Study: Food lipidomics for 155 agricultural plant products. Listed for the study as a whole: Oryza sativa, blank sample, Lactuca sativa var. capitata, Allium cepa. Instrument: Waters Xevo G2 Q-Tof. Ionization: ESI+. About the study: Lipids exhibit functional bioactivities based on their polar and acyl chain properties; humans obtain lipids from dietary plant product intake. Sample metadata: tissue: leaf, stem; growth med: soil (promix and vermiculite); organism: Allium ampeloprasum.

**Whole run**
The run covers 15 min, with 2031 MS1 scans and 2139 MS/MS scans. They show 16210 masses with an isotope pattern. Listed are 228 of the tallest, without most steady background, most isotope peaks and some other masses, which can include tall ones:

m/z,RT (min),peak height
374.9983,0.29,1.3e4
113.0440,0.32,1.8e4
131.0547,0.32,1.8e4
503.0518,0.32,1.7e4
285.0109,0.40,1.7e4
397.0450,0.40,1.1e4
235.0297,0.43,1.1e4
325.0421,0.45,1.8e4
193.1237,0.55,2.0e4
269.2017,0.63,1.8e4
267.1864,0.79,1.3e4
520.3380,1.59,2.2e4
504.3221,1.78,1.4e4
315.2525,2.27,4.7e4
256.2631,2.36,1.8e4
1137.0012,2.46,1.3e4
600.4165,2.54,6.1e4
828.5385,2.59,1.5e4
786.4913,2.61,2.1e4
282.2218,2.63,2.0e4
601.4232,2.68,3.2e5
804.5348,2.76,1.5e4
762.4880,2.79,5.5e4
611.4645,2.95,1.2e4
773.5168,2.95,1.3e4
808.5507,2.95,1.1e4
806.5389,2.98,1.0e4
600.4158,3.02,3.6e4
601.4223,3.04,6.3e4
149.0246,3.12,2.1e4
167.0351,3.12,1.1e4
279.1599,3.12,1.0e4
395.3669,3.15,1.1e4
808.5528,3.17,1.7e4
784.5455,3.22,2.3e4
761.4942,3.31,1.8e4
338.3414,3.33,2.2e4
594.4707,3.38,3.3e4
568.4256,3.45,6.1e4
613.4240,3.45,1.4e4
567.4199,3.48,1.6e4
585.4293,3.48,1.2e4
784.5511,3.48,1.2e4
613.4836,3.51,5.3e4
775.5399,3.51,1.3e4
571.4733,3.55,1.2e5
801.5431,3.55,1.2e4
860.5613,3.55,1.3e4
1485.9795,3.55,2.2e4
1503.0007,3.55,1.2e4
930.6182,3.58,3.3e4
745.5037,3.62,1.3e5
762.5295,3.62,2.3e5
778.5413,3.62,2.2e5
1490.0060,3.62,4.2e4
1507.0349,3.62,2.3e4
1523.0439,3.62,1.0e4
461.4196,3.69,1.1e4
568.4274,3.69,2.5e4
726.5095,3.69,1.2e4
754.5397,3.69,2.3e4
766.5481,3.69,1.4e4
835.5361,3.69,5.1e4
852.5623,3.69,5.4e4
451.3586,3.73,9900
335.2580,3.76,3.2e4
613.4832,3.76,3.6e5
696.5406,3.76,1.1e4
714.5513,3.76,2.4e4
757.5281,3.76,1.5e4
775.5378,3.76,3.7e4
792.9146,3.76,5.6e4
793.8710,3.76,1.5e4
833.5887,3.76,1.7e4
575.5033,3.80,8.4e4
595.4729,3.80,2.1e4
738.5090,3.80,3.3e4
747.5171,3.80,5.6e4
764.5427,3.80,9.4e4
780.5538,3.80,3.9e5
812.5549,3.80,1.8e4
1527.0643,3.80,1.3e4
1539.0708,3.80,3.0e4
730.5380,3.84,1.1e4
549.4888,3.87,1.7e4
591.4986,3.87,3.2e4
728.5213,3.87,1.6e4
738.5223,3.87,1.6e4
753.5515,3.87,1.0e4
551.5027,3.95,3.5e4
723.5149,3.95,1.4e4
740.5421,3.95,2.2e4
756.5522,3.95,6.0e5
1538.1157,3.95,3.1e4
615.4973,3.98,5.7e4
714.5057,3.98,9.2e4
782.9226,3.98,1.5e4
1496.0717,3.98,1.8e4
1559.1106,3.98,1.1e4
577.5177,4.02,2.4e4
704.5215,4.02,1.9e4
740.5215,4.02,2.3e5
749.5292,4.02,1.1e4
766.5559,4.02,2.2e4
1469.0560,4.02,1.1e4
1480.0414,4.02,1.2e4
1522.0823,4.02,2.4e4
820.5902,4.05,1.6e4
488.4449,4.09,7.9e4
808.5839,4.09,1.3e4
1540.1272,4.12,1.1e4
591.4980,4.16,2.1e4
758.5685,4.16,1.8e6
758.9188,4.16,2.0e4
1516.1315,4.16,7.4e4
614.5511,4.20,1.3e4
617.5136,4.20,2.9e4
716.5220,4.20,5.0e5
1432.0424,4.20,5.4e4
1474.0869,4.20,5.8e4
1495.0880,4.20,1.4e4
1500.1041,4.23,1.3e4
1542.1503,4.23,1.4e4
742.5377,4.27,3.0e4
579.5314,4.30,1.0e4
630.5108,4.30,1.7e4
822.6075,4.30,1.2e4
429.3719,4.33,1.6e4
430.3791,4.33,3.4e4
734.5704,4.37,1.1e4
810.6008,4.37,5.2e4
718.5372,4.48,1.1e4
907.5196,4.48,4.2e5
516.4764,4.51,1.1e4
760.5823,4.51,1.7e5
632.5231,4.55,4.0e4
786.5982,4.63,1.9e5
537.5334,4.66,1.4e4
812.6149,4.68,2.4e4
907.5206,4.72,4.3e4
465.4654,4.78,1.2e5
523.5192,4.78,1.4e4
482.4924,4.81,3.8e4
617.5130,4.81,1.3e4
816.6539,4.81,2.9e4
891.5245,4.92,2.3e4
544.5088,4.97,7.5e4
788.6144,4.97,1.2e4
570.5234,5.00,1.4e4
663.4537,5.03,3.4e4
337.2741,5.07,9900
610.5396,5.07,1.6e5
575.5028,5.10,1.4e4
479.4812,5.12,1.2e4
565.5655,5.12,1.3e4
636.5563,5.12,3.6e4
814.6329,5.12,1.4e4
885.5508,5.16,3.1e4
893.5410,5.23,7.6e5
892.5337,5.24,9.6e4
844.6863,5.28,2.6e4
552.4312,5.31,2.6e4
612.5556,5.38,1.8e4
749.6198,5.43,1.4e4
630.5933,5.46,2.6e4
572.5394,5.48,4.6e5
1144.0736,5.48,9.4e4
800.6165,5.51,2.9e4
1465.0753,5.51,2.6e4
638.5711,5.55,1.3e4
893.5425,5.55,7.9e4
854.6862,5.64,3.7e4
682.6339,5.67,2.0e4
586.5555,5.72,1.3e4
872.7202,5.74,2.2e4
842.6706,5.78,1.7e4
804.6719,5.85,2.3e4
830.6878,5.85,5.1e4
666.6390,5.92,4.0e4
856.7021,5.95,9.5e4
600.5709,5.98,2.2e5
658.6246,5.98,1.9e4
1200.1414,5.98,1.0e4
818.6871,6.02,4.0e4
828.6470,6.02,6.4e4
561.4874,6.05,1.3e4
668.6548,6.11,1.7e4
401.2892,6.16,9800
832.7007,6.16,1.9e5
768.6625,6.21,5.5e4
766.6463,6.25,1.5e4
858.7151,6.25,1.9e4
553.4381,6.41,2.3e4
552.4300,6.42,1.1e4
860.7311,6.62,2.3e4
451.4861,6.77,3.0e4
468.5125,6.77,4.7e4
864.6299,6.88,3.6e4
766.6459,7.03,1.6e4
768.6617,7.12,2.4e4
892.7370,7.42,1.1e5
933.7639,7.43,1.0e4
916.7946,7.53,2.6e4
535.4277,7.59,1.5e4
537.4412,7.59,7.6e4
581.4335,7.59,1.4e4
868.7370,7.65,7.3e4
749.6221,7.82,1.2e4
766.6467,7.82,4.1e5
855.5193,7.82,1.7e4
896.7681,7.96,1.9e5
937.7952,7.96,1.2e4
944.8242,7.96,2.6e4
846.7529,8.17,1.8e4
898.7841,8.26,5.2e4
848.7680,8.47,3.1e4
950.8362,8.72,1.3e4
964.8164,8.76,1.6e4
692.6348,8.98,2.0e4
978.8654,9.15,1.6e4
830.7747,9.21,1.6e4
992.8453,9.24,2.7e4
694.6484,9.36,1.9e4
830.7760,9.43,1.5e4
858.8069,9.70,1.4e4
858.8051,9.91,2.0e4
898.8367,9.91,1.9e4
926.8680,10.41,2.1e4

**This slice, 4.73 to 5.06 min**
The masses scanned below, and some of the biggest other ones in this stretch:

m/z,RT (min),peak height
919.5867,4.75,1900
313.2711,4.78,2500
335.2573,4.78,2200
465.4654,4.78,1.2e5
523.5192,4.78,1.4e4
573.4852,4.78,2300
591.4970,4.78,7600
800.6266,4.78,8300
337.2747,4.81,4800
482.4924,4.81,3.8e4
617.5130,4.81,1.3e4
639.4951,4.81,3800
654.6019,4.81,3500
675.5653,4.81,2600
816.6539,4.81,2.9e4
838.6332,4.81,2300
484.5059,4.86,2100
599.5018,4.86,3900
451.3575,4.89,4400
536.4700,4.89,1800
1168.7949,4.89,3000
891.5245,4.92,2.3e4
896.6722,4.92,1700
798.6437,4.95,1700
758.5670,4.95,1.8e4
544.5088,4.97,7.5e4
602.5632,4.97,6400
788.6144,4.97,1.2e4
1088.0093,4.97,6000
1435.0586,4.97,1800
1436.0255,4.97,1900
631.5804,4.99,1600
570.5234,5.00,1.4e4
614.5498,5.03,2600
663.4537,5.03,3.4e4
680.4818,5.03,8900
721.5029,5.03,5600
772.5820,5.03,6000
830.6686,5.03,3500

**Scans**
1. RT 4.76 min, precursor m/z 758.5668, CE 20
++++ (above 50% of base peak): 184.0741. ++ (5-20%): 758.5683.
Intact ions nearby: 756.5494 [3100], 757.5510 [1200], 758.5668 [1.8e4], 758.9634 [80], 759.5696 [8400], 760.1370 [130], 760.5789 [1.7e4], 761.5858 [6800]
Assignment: A weak lead: PC 34:2, C42H80NO8P, [M+H]+.
Peaks:
- 184.0741 = C5H15NO4P+
- 758.5683 = C42H81NO8P+ precursor

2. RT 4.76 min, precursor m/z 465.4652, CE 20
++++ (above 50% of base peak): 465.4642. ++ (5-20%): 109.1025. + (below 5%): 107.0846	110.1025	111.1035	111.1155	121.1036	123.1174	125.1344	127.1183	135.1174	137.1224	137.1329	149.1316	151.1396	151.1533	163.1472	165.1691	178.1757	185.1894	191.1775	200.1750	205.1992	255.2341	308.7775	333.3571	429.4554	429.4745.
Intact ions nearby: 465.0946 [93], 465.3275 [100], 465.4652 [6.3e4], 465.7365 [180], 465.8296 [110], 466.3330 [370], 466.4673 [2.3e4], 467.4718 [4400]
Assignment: Ion formula probably C31H61O2+. This ion alone may not settle the call.

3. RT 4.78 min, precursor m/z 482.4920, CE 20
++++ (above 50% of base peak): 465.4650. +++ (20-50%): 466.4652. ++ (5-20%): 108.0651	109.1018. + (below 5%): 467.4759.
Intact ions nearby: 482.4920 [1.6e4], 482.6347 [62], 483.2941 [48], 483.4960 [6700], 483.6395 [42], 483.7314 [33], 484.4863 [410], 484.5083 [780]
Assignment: Likely formula C31H60O2 ([M+NH4]+, ion C31H64NO2+).
Peaks:
- 109.1018 = C8H13+
- 465.4650 = C31H61O2+ (loss of NH3)
Ranked candidates for C31H60O2 [M+NH4]+:
- 12,14-Hentriacontanedione, CCCCCCCCCCCCCCCCCC(=O)CC(=O)CCCCCCCCCCC (8%)
- hentriacontane-2,20-dione, CCCCCCCCCCCC(=O)CCCCCCCCCCCCCCCCCC(C)=O (5%)
- hentriacontane-2,18-dione, CCCCCCCCCCCCCC(=O)CCCCCCCCCCCCCCCC(C)=O (3%)
- not listed (84%)

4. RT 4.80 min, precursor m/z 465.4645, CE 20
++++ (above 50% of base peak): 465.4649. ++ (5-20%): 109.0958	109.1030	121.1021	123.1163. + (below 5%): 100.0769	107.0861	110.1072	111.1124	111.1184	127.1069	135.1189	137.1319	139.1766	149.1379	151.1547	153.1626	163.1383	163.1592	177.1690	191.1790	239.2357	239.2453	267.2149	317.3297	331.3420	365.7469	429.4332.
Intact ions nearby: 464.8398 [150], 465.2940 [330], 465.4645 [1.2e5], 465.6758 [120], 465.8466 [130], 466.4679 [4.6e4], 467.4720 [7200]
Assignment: Comes out with scan 3, and together they fit one molecule, C31H60O2, as [M+NH4]+ there and [M+H]+ here. Without that clue: Small ions: 137.1319 C10H17+, 123.1163 C9H15+, 121.1021 C9H13+, 107.0861 C8H11+.

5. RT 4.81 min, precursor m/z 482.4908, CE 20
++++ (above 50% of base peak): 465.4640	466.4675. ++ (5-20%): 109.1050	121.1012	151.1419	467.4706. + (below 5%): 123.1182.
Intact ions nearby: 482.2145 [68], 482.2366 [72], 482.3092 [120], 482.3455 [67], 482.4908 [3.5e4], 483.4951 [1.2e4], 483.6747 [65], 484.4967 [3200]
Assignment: Ion formula probably C31H64NO2+. This ion alone may not settle the call.
Peaks:
- 121.1012 = C9H13+
- 465.4640 = C31H61O2+ (loss of NH3)

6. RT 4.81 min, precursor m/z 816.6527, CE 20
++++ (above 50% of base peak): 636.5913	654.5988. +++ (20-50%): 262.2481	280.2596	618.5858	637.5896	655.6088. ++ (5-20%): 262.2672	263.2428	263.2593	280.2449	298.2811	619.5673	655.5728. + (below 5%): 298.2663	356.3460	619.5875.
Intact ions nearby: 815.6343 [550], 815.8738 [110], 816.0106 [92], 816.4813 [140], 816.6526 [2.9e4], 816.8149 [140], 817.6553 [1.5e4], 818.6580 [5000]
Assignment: Ion formula probably C46H90NO10+. A better scan would help confirm this.
Peaks:
- 619.5673 = C40H75O4+
- 636.5913 = C40H78NO4+
- 637.5896 = C44H77O2+

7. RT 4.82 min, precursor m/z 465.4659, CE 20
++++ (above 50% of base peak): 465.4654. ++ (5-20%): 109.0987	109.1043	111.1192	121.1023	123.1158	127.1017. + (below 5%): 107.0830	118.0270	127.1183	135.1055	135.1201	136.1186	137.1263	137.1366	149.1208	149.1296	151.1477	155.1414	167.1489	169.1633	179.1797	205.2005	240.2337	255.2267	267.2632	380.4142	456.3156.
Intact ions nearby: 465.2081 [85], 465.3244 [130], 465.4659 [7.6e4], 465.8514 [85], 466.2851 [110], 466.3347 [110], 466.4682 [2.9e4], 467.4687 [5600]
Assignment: Appears at about the same time as scan 3, and the two masses fit one molecule, C31H60O2, as [M+NH4]+ there and [M+H]+ here. So this ion is probably C31H61O2+.

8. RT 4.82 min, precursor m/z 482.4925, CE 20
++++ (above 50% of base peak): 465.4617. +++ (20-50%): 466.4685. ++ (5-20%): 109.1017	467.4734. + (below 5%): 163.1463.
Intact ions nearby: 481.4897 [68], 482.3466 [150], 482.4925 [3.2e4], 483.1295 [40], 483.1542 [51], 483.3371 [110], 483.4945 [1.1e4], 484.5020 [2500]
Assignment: Ion formula probably C31H64NO2+. This ion alone may not settle the call.

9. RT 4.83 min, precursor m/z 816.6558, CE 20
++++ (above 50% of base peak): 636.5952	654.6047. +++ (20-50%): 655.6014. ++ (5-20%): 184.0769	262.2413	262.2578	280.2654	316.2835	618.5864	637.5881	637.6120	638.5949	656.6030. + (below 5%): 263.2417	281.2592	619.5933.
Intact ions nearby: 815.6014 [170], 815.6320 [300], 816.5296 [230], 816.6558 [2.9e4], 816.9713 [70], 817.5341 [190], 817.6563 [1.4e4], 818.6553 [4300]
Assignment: Ion formula probably C46H90NO10+. A better scan would help confirm this.
Peaks:
- 316.2835 = C18H38NO3+
- 636.5952 = C40H78NO4+
- 637.6120 = C41H81O4+
- 654.6047 = C40H80NO5+
- 655.6014 = C44H79O3+

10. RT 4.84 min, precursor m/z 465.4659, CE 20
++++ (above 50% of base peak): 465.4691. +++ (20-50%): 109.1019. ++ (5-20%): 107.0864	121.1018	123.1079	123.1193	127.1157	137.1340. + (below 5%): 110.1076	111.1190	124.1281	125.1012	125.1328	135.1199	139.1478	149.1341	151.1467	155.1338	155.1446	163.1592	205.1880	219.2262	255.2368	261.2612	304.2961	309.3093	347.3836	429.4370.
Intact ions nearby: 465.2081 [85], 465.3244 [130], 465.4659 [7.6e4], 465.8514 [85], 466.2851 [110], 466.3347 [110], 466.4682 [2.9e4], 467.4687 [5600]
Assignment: Comes out with scan 3, and the two masses fit one molecule, C31H60O2, as [M+NH4]+ there and [M+H]+ here. The ion is then C31H61O2+.

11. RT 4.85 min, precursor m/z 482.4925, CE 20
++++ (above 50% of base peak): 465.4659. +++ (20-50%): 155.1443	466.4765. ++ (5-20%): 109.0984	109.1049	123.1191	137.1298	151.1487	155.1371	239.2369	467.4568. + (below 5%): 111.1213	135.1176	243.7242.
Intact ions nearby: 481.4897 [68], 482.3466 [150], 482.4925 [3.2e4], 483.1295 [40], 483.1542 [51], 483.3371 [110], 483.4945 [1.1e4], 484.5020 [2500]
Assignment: Likely formula C31H60O2 ([M+NH4]+, ion C31H64NO2+). A better scan would help confirm this.
Peaks:
- 135.1176 = C10H15+
- 151.1487 = C11H19+
- 239.2369 = C16H31O+
- 465.4659 = C31H61O2+ (loss of NH3)
Ranked candidates for C31H60O2 [M+NH4]+:
- 12,14-Hentriacontanedione, CCCCCCCCCCCCCCCCCC(=O)CC(=O)CCCCCCCCCCC (7%)
- hentriacontane-2,20-dione, CCCCCCCCCCCC(=O)CCCCCCCCCCCCCCCCCC(C)=O (4%)
- hentriacontane-2,18-dione, CCCCCCCCCCCCCC(=O)CCCCCCCCCCCCCCCC(C)=O (3%)
- not listed (86%)

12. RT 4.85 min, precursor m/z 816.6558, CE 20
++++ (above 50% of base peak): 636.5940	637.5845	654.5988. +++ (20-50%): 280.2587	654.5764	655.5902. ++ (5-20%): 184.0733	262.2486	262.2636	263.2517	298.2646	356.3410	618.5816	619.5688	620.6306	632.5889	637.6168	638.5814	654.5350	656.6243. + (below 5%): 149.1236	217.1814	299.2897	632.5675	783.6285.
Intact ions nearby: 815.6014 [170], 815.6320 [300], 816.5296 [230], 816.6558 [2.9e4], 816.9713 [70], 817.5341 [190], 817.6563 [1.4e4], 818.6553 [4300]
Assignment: Ion formula probably C46H90NO10+. A better scan would help confirm this.
Peaks:
- 298.2646 = C22H34+•
- 618.5816 = C40H76NO3+
- 620.6306 = C41H82NO2+
- 636.5940 = C40H78NO4+
- 637.6168 = C44H79NO+•

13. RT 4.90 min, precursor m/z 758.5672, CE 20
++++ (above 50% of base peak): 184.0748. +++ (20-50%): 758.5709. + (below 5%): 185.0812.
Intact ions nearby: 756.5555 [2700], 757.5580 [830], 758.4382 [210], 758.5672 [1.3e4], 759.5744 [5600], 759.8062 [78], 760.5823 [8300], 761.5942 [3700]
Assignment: Likely the lipid PC 34:2 (C42H80NO8P, [M+H]+).
Peaks:
- 184.0748 = C12H10NO+
- 185.0812 = C9H13O4+
- 758.5709 = C42H81NO8P+ precursor

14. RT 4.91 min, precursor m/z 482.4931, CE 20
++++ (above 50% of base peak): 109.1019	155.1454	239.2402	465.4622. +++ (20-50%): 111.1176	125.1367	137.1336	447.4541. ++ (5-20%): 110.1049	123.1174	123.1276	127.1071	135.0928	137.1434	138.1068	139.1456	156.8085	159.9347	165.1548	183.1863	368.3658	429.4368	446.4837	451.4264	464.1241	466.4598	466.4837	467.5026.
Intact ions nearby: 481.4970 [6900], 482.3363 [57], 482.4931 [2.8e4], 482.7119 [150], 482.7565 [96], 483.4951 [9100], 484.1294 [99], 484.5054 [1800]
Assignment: Ion formula C31H64NO2+; adduct and structure open. A better scan would help confirm this. Much of the strong signal is not assigned to this ion.

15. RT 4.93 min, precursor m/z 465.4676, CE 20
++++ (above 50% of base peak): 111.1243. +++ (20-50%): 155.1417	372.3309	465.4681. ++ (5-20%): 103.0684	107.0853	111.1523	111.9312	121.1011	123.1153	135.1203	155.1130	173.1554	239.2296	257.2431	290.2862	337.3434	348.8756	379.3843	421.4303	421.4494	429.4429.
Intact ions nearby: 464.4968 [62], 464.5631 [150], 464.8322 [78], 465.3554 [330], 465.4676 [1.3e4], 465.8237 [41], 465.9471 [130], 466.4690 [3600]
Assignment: Appears at about the same time as scan 3, and together they fit one molecule, C31H60O2, as [M+NH4]+ there and [M+H]+ here. So this ion is probably C31H61O2+.

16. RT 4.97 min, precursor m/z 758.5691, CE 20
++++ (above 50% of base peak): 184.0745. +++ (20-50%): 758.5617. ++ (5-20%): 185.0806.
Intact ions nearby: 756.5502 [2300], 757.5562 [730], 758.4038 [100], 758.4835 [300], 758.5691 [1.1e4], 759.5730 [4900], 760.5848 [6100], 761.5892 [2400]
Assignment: PC 34:2, C42H80NO8P, [M+H]+; phosphatidylcholine by its class-specific fragments.

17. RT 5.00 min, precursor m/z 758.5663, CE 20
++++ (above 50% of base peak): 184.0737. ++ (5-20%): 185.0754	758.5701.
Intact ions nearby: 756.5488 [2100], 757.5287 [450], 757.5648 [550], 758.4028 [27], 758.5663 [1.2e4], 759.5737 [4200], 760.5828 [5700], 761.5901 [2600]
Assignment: PC 34:2, C42H80NO8P, [M+H]+; phosphatidylcholine by its class-specific fragments.
Peaks:
- 184.0737 = C5H15NO4P+
- 758.5701 = C42H81NO8P+ precursor

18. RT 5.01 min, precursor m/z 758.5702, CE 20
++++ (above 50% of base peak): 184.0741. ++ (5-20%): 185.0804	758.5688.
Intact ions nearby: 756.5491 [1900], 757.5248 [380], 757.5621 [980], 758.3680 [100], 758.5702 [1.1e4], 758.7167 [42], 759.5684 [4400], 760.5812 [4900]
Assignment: Fragments are those of a phosphatidylcholine. Mass fits PC 34:2, C42H80NO8P, as [M+H]+.
Peaks:
- 184.0741 = C5H15NO4P+
- 185.0804 = C9H13O4+
- 758.5688 = C42H81NO8P+ precursor

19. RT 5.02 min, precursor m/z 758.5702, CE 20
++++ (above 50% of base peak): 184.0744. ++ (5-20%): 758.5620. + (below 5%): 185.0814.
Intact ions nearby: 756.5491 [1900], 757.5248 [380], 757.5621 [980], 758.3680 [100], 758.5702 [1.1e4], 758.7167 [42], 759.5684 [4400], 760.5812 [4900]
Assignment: PC 34:2, C42H80NO8P, [M+H]+; phosphatidylcholine by its class-specific fragments. Only the total of carbons and double bonds is known.
Peaks:
- 184.0744 = C5H15NO4P+
- 185.0814 = C9H13O4+
- 758.5620 = C42H81NO8P+ precursor

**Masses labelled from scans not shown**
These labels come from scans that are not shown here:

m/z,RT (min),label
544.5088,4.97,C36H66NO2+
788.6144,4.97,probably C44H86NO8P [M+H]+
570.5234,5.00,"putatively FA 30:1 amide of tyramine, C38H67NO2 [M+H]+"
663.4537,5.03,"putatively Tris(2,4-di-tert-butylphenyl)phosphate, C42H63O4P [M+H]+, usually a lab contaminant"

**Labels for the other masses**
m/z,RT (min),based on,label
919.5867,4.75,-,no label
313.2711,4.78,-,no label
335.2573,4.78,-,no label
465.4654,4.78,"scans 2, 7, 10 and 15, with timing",probably [M+H]+ of the molecule that gives 482.4924 (C31H60O2)
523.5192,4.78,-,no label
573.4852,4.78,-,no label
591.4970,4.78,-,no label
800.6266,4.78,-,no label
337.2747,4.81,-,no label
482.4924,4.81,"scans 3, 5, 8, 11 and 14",probably C31H60O2 [M+NH4]+
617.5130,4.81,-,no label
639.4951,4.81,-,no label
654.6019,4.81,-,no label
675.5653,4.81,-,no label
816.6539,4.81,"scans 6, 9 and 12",tentatively C46H90NO10+
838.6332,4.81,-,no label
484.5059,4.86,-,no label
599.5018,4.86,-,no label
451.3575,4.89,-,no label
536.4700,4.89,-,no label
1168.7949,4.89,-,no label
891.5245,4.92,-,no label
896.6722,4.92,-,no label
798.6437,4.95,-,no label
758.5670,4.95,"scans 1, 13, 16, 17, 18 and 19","likely PC 34:2, C42H80NO8P [M+H]+"
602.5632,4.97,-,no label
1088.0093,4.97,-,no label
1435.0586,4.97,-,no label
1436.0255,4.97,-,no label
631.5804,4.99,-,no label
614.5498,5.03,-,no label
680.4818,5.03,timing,"probably [M+NH4]+ of the molecule that gives 663.4537 (putatively Tris(2,4-di-tert-butylphenyl)phosphate), usually a lab contaminant"
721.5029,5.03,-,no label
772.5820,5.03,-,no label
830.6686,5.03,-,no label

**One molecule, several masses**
- At 4.81 min, 2 masses probably come from one molecule, C31H60O2: 482.4924 [M+NH4]+ and 465.4654 [M+H]+.
- At 5.03 min, 2 masses probably come from one molecule, putatively Tris(2,4-di-tert-butylphenyl)phosphate (C42H63O4P), usually a lab contaminant: 663.4537 [M+H]+ and 680.4818 [M+NH4]+.